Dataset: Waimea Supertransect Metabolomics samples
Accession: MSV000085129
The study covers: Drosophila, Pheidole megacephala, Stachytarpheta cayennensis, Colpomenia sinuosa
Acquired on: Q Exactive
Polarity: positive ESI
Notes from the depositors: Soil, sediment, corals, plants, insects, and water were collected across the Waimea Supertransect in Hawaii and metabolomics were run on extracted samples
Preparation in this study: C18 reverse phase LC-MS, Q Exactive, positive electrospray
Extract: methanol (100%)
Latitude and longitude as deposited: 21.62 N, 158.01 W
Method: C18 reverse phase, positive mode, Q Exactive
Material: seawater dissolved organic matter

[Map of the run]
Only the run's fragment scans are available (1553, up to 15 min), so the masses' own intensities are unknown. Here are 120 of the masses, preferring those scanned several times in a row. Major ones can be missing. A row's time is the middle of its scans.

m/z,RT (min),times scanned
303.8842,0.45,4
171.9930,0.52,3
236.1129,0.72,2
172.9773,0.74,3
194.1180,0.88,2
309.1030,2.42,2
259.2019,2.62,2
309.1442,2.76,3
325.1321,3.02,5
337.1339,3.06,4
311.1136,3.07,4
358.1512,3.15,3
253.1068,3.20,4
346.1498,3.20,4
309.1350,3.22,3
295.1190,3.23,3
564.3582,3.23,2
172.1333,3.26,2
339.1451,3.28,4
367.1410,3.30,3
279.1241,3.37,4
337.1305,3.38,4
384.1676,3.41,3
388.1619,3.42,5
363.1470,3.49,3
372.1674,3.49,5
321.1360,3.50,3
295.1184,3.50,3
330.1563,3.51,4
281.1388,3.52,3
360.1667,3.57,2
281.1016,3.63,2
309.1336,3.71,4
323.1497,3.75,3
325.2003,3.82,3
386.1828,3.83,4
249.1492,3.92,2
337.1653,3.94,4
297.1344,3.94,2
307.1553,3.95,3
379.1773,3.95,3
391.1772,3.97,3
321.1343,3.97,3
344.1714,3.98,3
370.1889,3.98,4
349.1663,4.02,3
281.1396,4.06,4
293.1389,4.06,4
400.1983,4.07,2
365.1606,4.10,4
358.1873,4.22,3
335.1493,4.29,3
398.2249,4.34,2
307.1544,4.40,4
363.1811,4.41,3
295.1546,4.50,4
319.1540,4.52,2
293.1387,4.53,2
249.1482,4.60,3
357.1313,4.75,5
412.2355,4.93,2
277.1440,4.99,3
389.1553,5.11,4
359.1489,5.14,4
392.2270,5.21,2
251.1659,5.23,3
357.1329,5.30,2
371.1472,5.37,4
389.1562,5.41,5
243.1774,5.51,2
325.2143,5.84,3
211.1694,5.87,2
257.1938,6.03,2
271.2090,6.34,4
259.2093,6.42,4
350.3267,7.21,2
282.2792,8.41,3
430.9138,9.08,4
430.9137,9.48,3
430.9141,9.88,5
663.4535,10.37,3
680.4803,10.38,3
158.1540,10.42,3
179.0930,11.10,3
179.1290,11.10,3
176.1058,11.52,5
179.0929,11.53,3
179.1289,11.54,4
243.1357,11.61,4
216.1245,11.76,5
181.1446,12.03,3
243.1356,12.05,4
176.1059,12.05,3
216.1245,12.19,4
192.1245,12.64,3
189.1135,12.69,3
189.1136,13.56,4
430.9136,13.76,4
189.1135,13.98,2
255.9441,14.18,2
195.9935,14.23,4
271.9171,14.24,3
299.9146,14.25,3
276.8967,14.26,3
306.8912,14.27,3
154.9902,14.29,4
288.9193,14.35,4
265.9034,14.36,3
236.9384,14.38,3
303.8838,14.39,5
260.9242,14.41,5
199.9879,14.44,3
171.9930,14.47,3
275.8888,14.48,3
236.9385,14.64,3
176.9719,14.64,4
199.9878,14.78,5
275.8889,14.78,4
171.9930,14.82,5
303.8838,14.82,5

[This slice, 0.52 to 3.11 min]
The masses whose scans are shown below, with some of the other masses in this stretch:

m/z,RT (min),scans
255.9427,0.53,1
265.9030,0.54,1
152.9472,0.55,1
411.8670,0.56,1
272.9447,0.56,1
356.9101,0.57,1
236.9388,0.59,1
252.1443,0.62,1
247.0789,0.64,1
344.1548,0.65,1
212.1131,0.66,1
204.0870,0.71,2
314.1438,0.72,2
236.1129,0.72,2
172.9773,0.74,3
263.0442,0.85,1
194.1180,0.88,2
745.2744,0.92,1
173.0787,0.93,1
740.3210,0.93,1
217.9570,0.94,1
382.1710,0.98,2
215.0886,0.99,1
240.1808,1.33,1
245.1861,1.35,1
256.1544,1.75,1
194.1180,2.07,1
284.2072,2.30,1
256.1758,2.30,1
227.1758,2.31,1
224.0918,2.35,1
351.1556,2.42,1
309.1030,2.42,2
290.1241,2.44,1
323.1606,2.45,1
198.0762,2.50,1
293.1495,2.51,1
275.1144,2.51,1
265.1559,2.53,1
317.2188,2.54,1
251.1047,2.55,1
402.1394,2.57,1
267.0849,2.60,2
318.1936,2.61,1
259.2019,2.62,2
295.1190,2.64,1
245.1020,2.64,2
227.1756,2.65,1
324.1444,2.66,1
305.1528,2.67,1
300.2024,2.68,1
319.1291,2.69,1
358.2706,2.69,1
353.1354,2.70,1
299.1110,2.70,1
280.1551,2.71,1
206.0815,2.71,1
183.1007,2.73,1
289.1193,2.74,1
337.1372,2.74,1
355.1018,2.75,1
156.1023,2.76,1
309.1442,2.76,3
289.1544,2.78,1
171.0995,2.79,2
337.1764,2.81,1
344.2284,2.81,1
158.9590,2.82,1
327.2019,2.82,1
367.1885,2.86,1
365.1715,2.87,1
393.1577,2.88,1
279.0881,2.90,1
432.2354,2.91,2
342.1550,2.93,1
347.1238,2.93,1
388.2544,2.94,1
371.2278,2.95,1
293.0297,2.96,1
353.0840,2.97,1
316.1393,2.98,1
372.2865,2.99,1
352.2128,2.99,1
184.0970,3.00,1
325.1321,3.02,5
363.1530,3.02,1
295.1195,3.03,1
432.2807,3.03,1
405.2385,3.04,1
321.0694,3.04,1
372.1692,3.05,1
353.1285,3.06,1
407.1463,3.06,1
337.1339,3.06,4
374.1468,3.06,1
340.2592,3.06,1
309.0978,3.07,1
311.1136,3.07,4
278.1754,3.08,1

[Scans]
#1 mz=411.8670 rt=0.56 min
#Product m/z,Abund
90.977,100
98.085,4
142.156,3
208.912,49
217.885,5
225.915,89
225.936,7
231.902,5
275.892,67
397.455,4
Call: Likely inorganic or metal-containing ion. Estimated probability 0.65.

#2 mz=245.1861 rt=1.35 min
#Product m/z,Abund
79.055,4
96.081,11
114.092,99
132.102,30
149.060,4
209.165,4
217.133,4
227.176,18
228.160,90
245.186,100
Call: [M+H]+ of C12H24N2O3, probably N-(6-aminohexanoyl)-6-aminohexanoic acid, NCCCCCC(=O)NCCCCCC(=O)O. Estimated probability 0.74. Likely class: Fatty Acyls.
Structure candidates for C12H24N2O3 [M+H]+, most likely first: N-(6-aminohexanoyl)-6-aminohexanoic acid, NCCCCCC(=O)NCCCCCC(=O)O 74% | not listed 26%
Peaks: 79.055: C6H7+ | 96.081: C6H10N+ | 114.092: C6H12NO+ | 132.102: C6H14NO2+ | 209.165: C12H21N2O+ | 227.176: C12H23N2O2+ | 228.160: C12H22NO3+ | 245.186: precursor

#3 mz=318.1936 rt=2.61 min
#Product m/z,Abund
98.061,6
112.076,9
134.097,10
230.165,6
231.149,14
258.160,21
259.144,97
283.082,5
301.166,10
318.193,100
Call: Ion C16H24N5O2+, likely [M+H]+ of C16H23N5O2; structure open. Estimated probability 0.93. Likely class: Carboxylic acids and derivatives.
Peaks: 98.061: C5H8NO+ | 112.076: C6H10NO+ | 134.097: C9H12N+ | 231.149: C14H19N2O+ | 258.160: C15H20N3O+ | 259.144: C15H19N2O2+ | 318.193: precursor

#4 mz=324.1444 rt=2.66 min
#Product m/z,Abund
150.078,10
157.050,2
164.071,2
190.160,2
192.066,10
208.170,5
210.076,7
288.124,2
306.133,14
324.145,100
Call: Ion formula C16H22NO6+; adduct and structure open. Estimated probability 0.98.
Peaks: 157.050: C7H9O4+ | 164.071: C9H10NO2+ | 190.160: C13H20N+ | 192.066: C10H10NO3+ | 208.170: C13H22NO+ | 210.076: C10H12NO4+ | 288.124: C16H18NO4+ | 306.133: C16H20NO5+ | 324.145: precursor

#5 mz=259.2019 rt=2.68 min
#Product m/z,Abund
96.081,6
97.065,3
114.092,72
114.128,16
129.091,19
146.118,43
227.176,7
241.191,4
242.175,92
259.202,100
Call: Ion C13H27N2O3+, likely [M+H]+ of C13H26N2O3; structure open. Estimated probability 0.98. Likely class: Fatty Acyls.
Structure candidates for C13H26N2O3 [M+H]+, most likely first: methyl 6-(6-aminohexanoylamino)hexanoate, COC(=O)CCCCCNC(=O)CCCCCN (in silico) 21% | not listed 79%
Peaks: 96.081: C6H10N+ | 114.092: C6H12NO+ | 114.128: C7H16N+ | 129.091: C7H13O2+ | 146.118: C7H16NO2+ | 227.176: C12H23N2O2+ | 241.191: C13H25N2O2+ | 242.175: C13H24NO3+ | 259.202: precursor

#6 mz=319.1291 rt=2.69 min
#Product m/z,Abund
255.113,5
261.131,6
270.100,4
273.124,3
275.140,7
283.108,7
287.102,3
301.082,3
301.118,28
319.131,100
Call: Ion formula probably C16H19N2O5+. Another ion of the same compound would help confirm this. Estimated probability 0.75.
Peaks: 255.113: C15H15N2O2+ | 270.100: C15H14N2O3+• | 273.124: C15H17N2O3+ | 275.140: C15H19N2O3+ | 283.108: C16H15N2O3+ | 301.118: C16H17N2O4+ | 319.131: precursor

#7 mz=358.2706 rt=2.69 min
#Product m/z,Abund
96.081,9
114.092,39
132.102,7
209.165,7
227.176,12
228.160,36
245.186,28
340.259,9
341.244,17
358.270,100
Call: [M+H]+ of C18H35N3O4; best candidate, uncertain: 6-[6-(6-aminohexanoylamino)hexanoylamino]hexanoic acid, NCCCCCC(=O)NCCCCCC(=O)NCCCCCC(=O)O. Estimated probability 0.70.
Structure candidates for C18H35N3O4 [M+H]+, most likely first: 6-[6-(6-aminohexanoylamino)hexanoylamino]hexanoic acid, NCCCCCC(=O)NCCCCCC(=O)NCCCCCC(=O)O 70% | not listed 30%
Peaks: 96.081: C6H10N+ | 114.092: C6H12NO+ | 132.102: C6H14NO2+ | 209.165: C12H21N2O+ | 227.176: C12H23N2O2+ | 228.160: C12H22NO3+ | 245.186: C12H25N2O3+ | 340.259: C18H34N3O3+ | 341.244: C18H33N2O4+ | 358.270: precursor

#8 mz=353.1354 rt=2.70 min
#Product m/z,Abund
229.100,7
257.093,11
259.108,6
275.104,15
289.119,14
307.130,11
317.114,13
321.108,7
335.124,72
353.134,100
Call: Ion formula probably C16H21N2O7+. A better scan would help confirm this. Estimated probability 0.79.
Peaks: 257.093: C14H13N2O3+ | 259.108: C14H15N2O3+ | 275.104: C14H15N2O4+ | 289.119: C15H17N2O4+ | 307.130: C15H19N2O5+ | 317.114: C16H17N2O5+ | 321.108: C15H17N2O6+ | 335.124: C16H19N2O6+ | 353.134: precursor

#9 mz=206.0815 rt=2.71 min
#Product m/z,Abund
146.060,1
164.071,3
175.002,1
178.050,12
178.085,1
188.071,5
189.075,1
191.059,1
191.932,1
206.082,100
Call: Ion C11H12NO3+, likely [M+H]+ of C11H11NO3; structure open. Estimated probability 0.81.
Peaks: 146.060: C9H8NO+ | 164.071: C9H10NO2+ | 178.050: C9H8NO3+ | 188.071: C11H10NO2+ | 206.082: precursor

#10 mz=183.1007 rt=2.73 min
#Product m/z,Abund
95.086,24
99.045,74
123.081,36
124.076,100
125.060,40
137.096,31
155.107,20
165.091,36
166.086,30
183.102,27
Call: Ion formula C10H15O3+; adduct and structure open. Estimated probability 1.00.
Peaks: 95.086: C7H11+ | 99.045: C5H7O2+ | 123.081: C8H11O+ | 125.060: C7H9O2+ | 137.096: C9H13O+ | 155.107: C9H15O2+ | 165.091: C10H13O2+ | 183.102: precursor

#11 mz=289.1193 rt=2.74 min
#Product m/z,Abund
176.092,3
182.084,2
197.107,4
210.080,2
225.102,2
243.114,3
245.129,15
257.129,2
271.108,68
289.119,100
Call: Ion C15H17N2O4+, likely [M+H]+ of C15H16N2O4; structure open. Estimated probability 0.96.
Peaks: 197.107: C13H13N2+ | 243.114: C14H15N2O2+ | 245.129: C14H17N2O2+ | 271.108: C15H15N2O3+ | 289.119: precursor

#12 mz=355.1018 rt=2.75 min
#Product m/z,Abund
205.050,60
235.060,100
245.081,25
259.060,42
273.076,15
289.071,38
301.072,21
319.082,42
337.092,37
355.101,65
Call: [M+H]+ of C16H18O9. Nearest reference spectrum Isobiflorin, Cc1cc(=O)c2c(O)cc(O)c(C3OC(CO)C(O)C(O)C3O)c2o1; the fit is partial, so an isomer is as likely. Compound class: Organooxygen compounds.
Peaks: 205.050: C11H9O4+ | 235.060: C12H11O5+ | 245.081: C14H13O4+ | 259.060: C14H11O5+ | 273.076: C15H13O5+ | 289.071: C15H13O6+ | 301.072: C16H13O6+ | 319.082: C16H15O7+ | 337.092: C16H17O8+ | 355.101: precursor

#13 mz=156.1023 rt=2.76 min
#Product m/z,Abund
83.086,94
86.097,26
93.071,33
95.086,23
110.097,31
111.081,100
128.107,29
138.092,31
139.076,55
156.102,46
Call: Ion formula C8H14NO2+; adduct and structure open. Estimated probability 1.00.
Peaks: 83.086: C6H11+ | 86.097: C5H12N+ | 93.071: C7H9+ | 95.086: C7H11+ | 110.097: C7H12N+ | 111.081: C7H11O+ | 128.107: C7H14NO+ | 138.092: C8H12NO+ | 139.076: C8H11O2+ | 156.102: precursor

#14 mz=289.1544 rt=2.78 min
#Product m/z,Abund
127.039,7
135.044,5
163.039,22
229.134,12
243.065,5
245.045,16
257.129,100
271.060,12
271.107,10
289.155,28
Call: Ion C16H21N2O3+, likely [M+H]+ of C16H20N2O3; structure open. Estimated probability 0.78.
Structure candidates for C16H20N2O3 [M+H]+, most likely first: COC(=O)c1ccc(C)cc1C1=NC(C)(C(C)C)C(=O)N1 28% | Rollipyrrole, C=CC1=C(C)C(=O)NC1(C=C1NC(=O)C(CC)=C1C)OC 5% | Imazamethabenz methyl (meta), COC(=O)c1cc(C)ccc1C1=NC(C)(C(C)C)C(=O)N1 4% | CCC1=C(C)C(=O)NC1=Cc1[nH]c(C)c(C(=O)OC)c1C 4% | not listed 59%
Peaks: 127.039: C6H7O3+ | 135.044: C8H7O2+ | 163.039: C9H7O3+ | 229.134: C14H17N2O+ | 257.129: C15H17N2O2+ | 289.155: precursor

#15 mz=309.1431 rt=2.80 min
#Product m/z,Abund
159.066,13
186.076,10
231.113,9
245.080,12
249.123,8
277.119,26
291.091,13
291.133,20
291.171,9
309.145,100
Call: Ion formula probably C15H21N2O5+. A better scan would help confirm this. Estimated probability 0.88.
Peaks: 159.066: C7H11O4+ | 186.076: C8H12NO4+ | 231.113: C13H15N2O2+ | 277.119: C14H17N2O4+ | 309.145: precursor

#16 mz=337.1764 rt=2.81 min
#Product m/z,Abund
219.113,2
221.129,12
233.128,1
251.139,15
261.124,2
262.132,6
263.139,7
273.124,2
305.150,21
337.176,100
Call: Ion formula C17H25N2O5+; adduct and structure open. Estimated probability 0.96.
Peaks: 219.113: C12H15N2O2+ | 221.129: C12H17N2O2+ | 251.139: C13H19N2O3+ | 261.124: C14H17N2O3+ | 262.132: C14H18N2O3+• | 263.139: C14H19N2O3+ | 273.124: C15H17N2O3+ | 305.150: C16H21N2O4+ | 337.176: precursor

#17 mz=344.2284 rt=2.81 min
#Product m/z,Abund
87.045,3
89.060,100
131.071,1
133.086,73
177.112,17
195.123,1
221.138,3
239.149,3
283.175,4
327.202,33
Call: [M+NH4]+ of C14H30O8: heptaethylene glycol, OCCOCCOCCOCCOCCOCCOCCO. Estimated probability 0.96. Likely class: Organooxygen compounds.
Structure candidates for C14H30O8 [M+NH4]+, most likely first: heptaethylene glycol, OCCOCCOCCOCCOCCOCCOCCO 96% | not listed 4%
Peaks: 89.060: C4H9O2+ | 133.086: C6H13O3+ | 177.112: C8H17O4+ | 327.202: C14H31O8+

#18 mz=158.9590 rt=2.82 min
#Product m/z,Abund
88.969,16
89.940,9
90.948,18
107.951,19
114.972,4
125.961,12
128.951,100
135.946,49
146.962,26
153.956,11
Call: Likely inorganic or metal-containing ion. Estimated probability 0.80.

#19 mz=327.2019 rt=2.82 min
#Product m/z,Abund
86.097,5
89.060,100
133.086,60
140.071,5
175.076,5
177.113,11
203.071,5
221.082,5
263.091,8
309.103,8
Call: Appears at about the same time as scan 17, and the two masses fit one molecule, C14H30O8, as [M+NH4]+ there and [M+H]+ here. [M+H]+ of C14H30O8; a weak lead is heptaethylene glycol, OCCOCCOCCOCCOCCOCCOCCO or something close to it. Estimated probability 0.67.
Structure candidates for C14H30O8 [M+H]+, most likely first: heptaethylene glycol, OCCOCCOCCOCCOCCOCCOCCO 13% | not listed 87%
Peaks: 89.060: C4H9O2+ | 133.086: C6H13O3+ | 175.076: C11H11O2+ | 177.113: C8H17O4+

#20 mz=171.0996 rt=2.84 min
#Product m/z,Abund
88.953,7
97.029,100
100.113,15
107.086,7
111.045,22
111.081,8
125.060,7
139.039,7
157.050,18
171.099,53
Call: Fragments with one fitting formula: 125.060 C7H9O2+, 111.045 C6H7O2+, 97.029 C5H5O2+.

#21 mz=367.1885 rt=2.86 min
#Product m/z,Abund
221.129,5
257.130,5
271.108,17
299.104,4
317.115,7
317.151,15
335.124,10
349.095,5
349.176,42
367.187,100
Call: Ion formula probably C18H27N2O6+. Estimated probability 0.74.
Peaks: 221.129: C12H17N2O2+ | 257.130: C15H17N2O2+ | 271.108: C15H15N2O3+ | 317.151: C17H21N2O4+ | 349.176: C18H25N2O5+ | 367.187: precursor

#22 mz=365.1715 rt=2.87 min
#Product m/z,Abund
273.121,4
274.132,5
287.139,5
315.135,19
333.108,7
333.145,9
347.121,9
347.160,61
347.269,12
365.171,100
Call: Ion formula C18H25N2O6+; adduct and structure open. A better scan would help confirm this. Estimated probability 0.93.
Peaks: 315.135: C17H19N2O4+ | 333.145: C17H21N2O5+ | 347.160: C18H23N2O5+ | 365.171: precursor

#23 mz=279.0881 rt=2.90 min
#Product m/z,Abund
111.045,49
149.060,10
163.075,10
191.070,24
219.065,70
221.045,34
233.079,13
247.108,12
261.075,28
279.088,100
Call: Likely calcium adduct ion: CaC11H20O4Na+. Estimated probability 0.58.

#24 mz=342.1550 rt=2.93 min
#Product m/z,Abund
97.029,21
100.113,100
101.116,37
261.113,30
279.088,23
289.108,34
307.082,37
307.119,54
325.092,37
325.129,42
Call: Likely metal adduct ion. Estimated probability 0.61.

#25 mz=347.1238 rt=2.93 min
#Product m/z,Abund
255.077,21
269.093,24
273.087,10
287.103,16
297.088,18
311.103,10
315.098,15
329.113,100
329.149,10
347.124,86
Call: Ion formula probably C17H19N2O6+. Estimated probability 0.71.
Peaks: 255.077: C14H11N2O3+ | 269.093: C15H13N2O3+ | 273.087: C14H13N2O4+ | 287.103: C15H15N2O4+ | 297.088: C16H13N2O4+ | 311.103: C17H15N2O4+ | 315.098: C16H15N2O5+ | 329.113: C17H17N2O5+ | 347.124: precursor

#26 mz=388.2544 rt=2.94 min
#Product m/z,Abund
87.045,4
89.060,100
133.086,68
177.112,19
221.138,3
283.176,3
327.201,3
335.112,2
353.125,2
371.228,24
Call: [M+NH4]+ of C16H34O9: Octaethylene glycol, OCCOCCOCCOCCOCCOCCOCCOCCO. Estimated probability 0.91. Likely class: Organooxygen compounds.
Structure candidates for C16H34O9 [M+NH4]+, most likely first: Octaethylene glycol, OCCOCCOCCOCCOCCOCCOCCOCCO 91% | not listed 9%
Peaks: 89.060: C4H9O2+ | 133.086: C6H13O3+ | 177.112: C8H17O4+ | 371.228: C16H35O9+

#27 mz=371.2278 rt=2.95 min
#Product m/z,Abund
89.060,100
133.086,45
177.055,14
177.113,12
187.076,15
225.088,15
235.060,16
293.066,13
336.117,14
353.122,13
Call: Appears at about the same time as scan 26, and the two masses fit one molecule, C16H34O9, as [M+NH4]+ there and [M+H]+ here. From this scan alone: Formula candidates: C16H35O9+ 0.47. Fragments with one fitting formula: 89.060 C4H9O2+. Commonly read as 89.060 (polyethylene glycol unit), though other structures fit.

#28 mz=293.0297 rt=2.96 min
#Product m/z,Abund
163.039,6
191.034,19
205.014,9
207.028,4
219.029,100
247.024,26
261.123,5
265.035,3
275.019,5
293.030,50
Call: Ion C13H9O8+, likely [M+H]+ of C13H8O8; structure open. Estimated probability 0.84.
Structure candidates for C13H8O8 [M+H]+, most likely first: Brevifolincarboxylic acid, O=C1CC(C(=O)O)c2c1oc(=O)c1cc(O)c(O)c(O)c21 15% | O=C(O)C1Cc2c(oc(=O)c3cc(O)c(O)c(O)c23)C1=O 12% | O=C(O)Cc1c2c3c(cc(O)c(O)c3oc1=O)C(=O)OC2 9% | not listed 64%
Peaks: 163.039: C9H7O3+ | 191.034: C10H7O4+ | 219.029: C11H7O5+ | 247.024: C12H7O6+ | 275.019: C13H7O7+ | 293.030: precursor

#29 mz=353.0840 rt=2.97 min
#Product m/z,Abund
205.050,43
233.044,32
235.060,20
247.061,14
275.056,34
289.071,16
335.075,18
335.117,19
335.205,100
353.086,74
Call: Ion formula C14H18NaO9+; adduct and structure open. A better scan would help confirm this.

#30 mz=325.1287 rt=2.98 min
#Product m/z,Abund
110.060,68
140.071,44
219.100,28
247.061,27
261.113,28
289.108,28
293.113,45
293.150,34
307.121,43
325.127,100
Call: Losses from the precursor: 2 H2O to 289.108, CH2O2 + H2O to 261.113. Fragments with one fitting formula: 110.060 C6H8NO+.

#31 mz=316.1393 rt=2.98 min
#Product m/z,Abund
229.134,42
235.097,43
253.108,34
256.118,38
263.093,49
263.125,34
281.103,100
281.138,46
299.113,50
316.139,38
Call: Ion formula C14H22NO7+; adduct and structure open. Estimated probability 1.00.
Peaks: 235.097: C13H15O4+ | 253.108: C13H17O5+ | 256.118: C12H18NO5+ | 263.093: C14H15O5+ | 281.103: C14H17O6+ | 299.113: C14H19O7+ | 316.139: precursor

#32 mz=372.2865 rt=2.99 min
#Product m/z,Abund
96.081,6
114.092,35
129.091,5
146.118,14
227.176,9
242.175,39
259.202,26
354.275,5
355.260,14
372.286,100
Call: Ion C19H38N3O4+, likely [M+H]+ of C19H37N3O4; structure open. Estimated probability 0.98. Likely class: Fatty Acyls.
Structure candidates for C19H37N3O4 [M+H]+, most likely first: COC(=O)CCCCCNC(=O)CCCCCNC(=O)CCCCCN (in silico) 17% | not listed 83%
Peaks: 96.081: C6H10N+ | 114.092: C6H12NO+ | 129.091: C7H13O2+ | 146.118: C7H16NO2+ | 227.176: C12H23N2O2+ | 242.175: C13H24NO3+ | 259.202: C13H27N2O3+ | 354.275: C19H36N3O3+ | 355.260: C19H35N2O4+ | 372.286: precursor

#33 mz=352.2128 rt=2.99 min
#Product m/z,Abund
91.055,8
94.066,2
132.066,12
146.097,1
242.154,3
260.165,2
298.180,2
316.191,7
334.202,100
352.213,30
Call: Ion C19H30NO5+, likely [M+H]+ of C19H29NO5; structure open. Estimated probability 0.96.
Peaks: 91.055: C7H7+ | 132.066: C5H10NO3+ | 316.191: C19H26NO3+ | 334.202: C19H28NO4+ | 352.213: precursor

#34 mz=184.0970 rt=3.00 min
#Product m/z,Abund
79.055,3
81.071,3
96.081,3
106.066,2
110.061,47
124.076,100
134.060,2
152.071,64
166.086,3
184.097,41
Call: Ion formula C9H14NO3+; adduct and structure open. Estimated probability 1.00.
Peaks: 110.061: C6H8NO+ | 124.076: C7H10NO+ | 152.071: C8H10NO2+ | 184.097: precursor

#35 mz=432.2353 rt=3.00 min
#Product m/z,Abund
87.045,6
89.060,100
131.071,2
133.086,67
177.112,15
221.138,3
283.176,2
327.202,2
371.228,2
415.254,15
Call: Fragments with one fitting formula: 133.086 C6H13O3+, 89.060 C4H9O2+, 87.045 C4H7O2+. Commonly read as 133.086 (polyethylene glycol unit), 89.060 (polyethylene glycol unit), though other structures fit.

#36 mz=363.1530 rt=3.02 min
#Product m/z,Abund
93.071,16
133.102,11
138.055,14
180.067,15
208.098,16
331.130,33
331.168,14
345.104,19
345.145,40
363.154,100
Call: Fragments with one fitting formula: 138.055 C7H8NO2+, 133.102 C10H13+, 93.071 C7H9+.

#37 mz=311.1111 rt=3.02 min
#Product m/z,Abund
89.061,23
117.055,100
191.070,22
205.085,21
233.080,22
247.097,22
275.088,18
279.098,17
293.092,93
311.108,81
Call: Fragments with one fitting formula: 117.055 C5H9O3+, 89.061 C4H9O2+. Commonly read as 89.061 (polyethylene glycol unit), though other structures fit.

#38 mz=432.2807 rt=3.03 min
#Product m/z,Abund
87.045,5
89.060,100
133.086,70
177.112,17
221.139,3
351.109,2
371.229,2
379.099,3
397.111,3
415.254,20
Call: [M+NH4]+ of C18H38O10, probably Nonaethylene glycol, OCCOCCOCCOCCOCCOCCOCCOCCOCCO. Estimated probability 0.87.
Structure candidates for C18H38O10 [M+NH4]+, most likely first: Nonaethylene glycol, OCCOCCOCCOCCOCCOCCOCCOCCOCCO 87% | not listed 13%
Peaks: 87.045: C4H7O2+ | 89.060: C4H9O2+ | 133.086: C6H13O3+ | 177.112: C8H17O4+ | 415.254: C18H39O10+

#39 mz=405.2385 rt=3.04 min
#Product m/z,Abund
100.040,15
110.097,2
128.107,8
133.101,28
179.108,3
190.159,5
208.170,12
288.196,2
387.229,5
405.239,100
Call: Ion formula probably C22H33N2O5+. Estimated probability 0.65.
Peaks: 100.040: C4H6NO2+ | 110.097: C7H12N+ | 128.107: C7H14NO+ | 133.101: C10H13+ | 179.108: C11H15O2+ | 190.159: C13H20N+ | 208.170: C13H22NO+ | 288.196: C18H26NO2+ | 387.229: C22H31N2O4+ | 405.239: precursor

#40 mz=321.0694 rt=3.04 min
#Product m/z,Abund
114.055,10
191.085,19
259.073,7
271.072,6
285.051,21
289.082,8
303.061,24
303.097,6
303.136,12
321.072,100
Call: Losses from the precursor: H2O to 303.061. Fragments with one fitting formula: 114.055 C5H8NO2+.

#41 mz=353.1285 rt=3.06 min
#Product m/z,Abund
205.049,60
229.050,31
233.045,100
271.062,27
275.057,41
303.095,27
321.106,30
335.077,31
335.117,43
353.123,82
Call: Unknown.

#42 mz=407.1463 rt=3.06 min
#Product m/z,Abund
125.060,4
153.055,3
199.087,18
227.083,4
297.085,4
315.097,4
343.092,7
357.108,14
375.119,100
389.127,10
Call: Formula candidates: C19H23N2O8+ 0.10.

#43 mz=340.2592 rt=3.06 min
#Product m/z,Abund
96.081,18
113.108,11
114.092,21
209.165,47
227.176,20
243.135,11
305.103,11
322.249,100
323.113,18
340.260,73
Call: [M+H]+ of C18H33N3O3; best candidate, uncertain: O=C1CCCCCNC(=O)CCCCCNC(=O)CCCCCN1. Estimated probability 0.65. Likely class: Lactams.
Structure candidates, most likely first: O=C1CCCCCNC(=O)CCCCCNC(=O)CCCCCN1 as [M+H]+ 65% | 6-[6-(6-aminohexanoylamino)hexanoylamino]hexanoic acid, NCCCCCC(=O)NCCCCCC(=O)NCCCCCC(=O)O as [M+H-H2O]+ 3% | not listed 32%
Peaks: 96.081: C6H10N+ | 113.108: C6H13N2+ | 114.092: C6H12NO+ | 209.165: C12H21N2O+ | 227.176: C12H23N2O2+ | 322.249: C18H32N3O2+ | 340.260: precursor

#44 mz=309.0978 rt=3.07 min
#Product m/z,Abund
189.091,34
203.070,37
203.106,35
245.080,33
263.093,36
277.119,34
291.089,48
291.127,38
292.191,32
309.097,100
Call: Ion formula probably C15H17O7+. A better scan would help confirm this. Estimated probability 0.72.
Structure candidates for C15H16O7 [M+H]+, most likely first: CC(C)(O)C(O)C(O)c1cc2oc(=O)ccc2c(C=O)c1O (in silico) 10% | CC1C(=O)C=C2C13CC(OC(=O)C3O)C1(O)C(=O)OCC21C 3% | not listed 87%
Peaks: 189.091: C12H13O2+ | 203.070: C12H11O3+ | 263.093: C14H15O5+ | 309.097: precursor

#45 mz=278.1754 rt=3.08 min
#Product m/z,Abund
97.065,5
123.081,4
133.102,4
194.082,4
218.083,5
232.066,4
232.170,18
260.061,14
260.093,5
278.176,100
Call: Ion formula C16H24NO3+; adduct and structure open. A better scan would help confirm this.

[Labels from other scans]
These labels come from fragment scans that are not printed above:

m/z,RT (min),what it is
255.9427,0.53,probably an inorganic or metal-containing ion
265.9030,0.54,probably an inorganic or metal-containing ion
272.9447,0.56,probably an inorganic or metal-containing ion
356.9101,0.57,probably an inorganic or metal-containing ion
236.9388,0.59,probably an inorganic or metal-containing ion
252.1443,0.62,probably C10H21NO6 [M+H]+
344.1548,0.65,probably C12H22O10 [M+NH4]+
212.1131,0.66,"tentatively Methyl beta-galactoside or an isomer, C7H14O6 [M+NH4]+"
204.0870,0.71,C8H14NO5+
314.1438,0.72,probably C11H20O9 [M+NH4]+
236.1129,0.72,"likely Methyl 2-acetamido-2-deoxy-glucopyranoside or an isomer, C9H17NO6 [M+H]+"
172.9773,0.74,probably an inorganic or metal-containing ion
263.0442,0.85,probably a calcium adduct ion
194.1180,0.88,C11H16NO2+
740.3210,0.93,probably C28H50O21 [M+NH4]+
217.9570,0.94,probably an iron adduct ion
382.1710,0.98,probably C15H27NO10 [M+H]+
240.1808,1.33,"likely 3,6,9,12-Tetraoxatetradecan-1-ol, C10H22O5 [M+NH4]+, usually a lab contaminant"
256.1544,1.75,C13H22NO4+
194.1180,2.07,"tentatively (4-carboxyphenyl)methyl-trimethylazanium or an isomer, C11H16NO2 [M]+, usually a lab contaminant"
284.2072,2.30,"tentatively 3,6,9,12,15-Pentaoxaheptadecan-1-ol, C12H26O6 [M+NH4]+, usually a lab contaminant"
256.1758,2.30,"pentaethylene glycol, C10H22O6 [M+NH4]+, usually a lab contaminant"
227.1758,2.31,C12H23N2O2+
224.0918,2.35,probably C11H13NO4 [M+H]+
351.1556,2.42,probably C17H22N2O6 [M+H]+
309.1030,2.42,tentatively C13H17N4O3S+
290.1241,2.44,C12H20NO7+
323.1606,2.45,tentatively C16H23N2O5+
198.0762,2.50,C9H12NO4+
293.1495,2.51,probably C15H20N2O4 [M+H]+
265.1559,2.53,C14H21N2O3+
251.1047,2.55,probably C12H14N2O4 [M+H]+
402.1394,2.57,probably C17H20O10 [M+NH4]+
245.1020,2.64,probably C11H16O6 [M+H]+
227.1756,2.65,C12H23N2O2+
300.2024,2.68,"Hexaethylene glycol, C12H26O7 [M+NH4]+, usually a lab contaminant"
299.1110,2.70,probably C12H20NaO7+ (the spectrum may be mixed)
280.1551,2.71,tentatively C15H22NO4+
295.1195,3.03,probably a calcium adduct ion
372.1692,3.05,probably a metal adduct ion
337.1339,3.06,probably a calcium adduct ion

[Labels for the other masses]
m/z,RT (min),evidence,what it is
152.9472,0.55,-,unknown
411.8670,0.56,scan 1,probably an inorganic or metal-containing ion
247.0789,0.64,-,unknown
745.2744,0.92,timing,probably [M+Na]+ of the molecule that gives 740.3210 (C28H50O21)
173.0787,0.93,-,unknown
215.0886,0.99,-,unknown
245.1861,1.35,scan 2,"likely N-(6-aminohexanoyl)-6-aminohexanoic acid, C12H24N2O3 [M+H]+, usually a lab contaminant"
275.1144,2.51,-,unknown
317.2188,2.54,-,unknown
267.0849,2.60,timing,probably [M+Na]+ of the molecule that gives 245.1020 (C11H16O6)
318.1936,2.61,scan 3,probably C16H23N5O2 [M+H]+
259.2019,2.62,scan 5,probably C13H26N2O3 [M+H]+
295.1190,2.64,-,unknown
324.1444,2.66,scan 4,C16H22NO6+
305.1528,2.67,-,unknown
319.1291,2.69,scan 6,tentatively C16H19N2O5+
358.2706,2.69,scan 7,"tentatively 6-[6-(6-aminohexanoylamino)hexanoylamino]hexanoic acid, C18H35N3O4 [M+H]+, usually a lab contaminant"
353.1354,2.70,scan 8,tentatively C16H21N2O7+
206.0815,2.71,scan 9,probably C11H11NO3 [M+H]+
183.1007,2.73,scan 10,C10H15O3+
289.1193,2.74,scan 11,probably C15H16N2O4 [M+H]+
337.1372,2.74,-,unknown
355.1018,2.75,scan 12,"tentatively Isobiflorin or an isomer, C16H18O9 [M+H]+"
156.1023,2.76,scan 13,C8H14NO2+
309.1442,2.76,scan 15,tentatively C15H21N2O5+
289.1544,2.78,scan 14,probably C16H20N2O3 [M+H]+
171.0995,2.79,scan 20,unknown
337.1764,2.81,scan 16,C17H25N2O5+
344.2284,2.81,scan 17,"heptaethylene glycol, C14H30O8 [M+NH4]+, usually a lab contaminant"
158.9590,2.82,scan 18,probably an inorganic or metal-containing ion
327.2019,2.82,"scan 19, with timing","probably [M+H]+ of the molecule that gives 344.2284 (heptaethylene glycol), usually a lab contaminant"
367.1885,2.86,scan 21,tentatively C18H27N2O6+
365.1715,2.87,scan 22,probably C18H25N2O6+
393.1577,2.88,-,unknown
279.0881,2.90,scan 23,probably a calcium adduct ion
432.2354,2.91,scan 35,unknown
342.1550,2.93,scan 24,probably a metal adduct ion
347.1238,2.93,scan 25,tentatively C17H19N2O6+
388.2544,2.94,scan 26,"Octaethylene glycol, C16H34O9 [M+NH4]+, usually a lab contaminant"
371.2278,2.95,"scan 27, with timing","probably [M+H]+ of the molecule that gives 388.2544 (Octaethylene glycol), usually a lab contaminant"
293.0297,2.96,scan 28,probably C13H8O8 [M+H]+
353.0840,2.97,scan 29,probably C14H18NaO9+
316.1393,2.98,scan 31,C14H22NO7+
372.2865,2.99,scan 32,probably C19H37N3O4 [M+H]+
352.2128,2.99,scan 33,probably C19H29NO5 [M+H]+
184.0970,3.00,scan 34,C9H14NO3+
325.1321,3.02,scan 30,unknown
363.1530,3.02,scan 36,unknown
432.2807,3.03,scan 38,"likely Nonaethylene glycol, C18H38O10 [M+NH4]+, usually a lab contaminant"
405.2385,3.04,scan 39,tentatively C22H33N2O5+
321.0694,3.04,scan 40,unknown
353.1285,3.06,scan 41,unknown
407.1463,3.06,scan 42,unknown
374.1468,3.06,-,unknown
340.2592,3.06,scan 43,"tentatively O=C1CCCCCNC(=O)CCCCCNC(=O)CCCCCN1, C18H33N3O3 [M+H]+, usually a lab contaminant"
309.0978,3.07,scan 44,tentatively C15H17O7+
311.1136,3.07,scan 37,unknown
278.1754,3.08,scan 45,probably C16H24NO3+

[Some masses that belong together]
- At 0.93 min, 2 masses probably come from one molecule, C28H50O21: 740.3210 [M+NH4]+ and 745.2744 [M+Na]+.
- At 2.64 min, 2 masses probably come from one molecule, C11H16O6: 245.1020 [M+H]+ and 267.0849 [M+Na]+.
- At 2.81 min, 2 masses probably come from one molecule, heptaethylene glycol (C14H30O8), usually a lab contaminant: 344.2284 [M+NH4]+ and 327.2019 [M+H]+.
- At 2.94 min, 2 masses probably come from one molecule, Octaethylene glycol (C16H34O9), usually a lab contaminant: 388.2544 [M+NH4]+ and 371.2278 [M+H]+.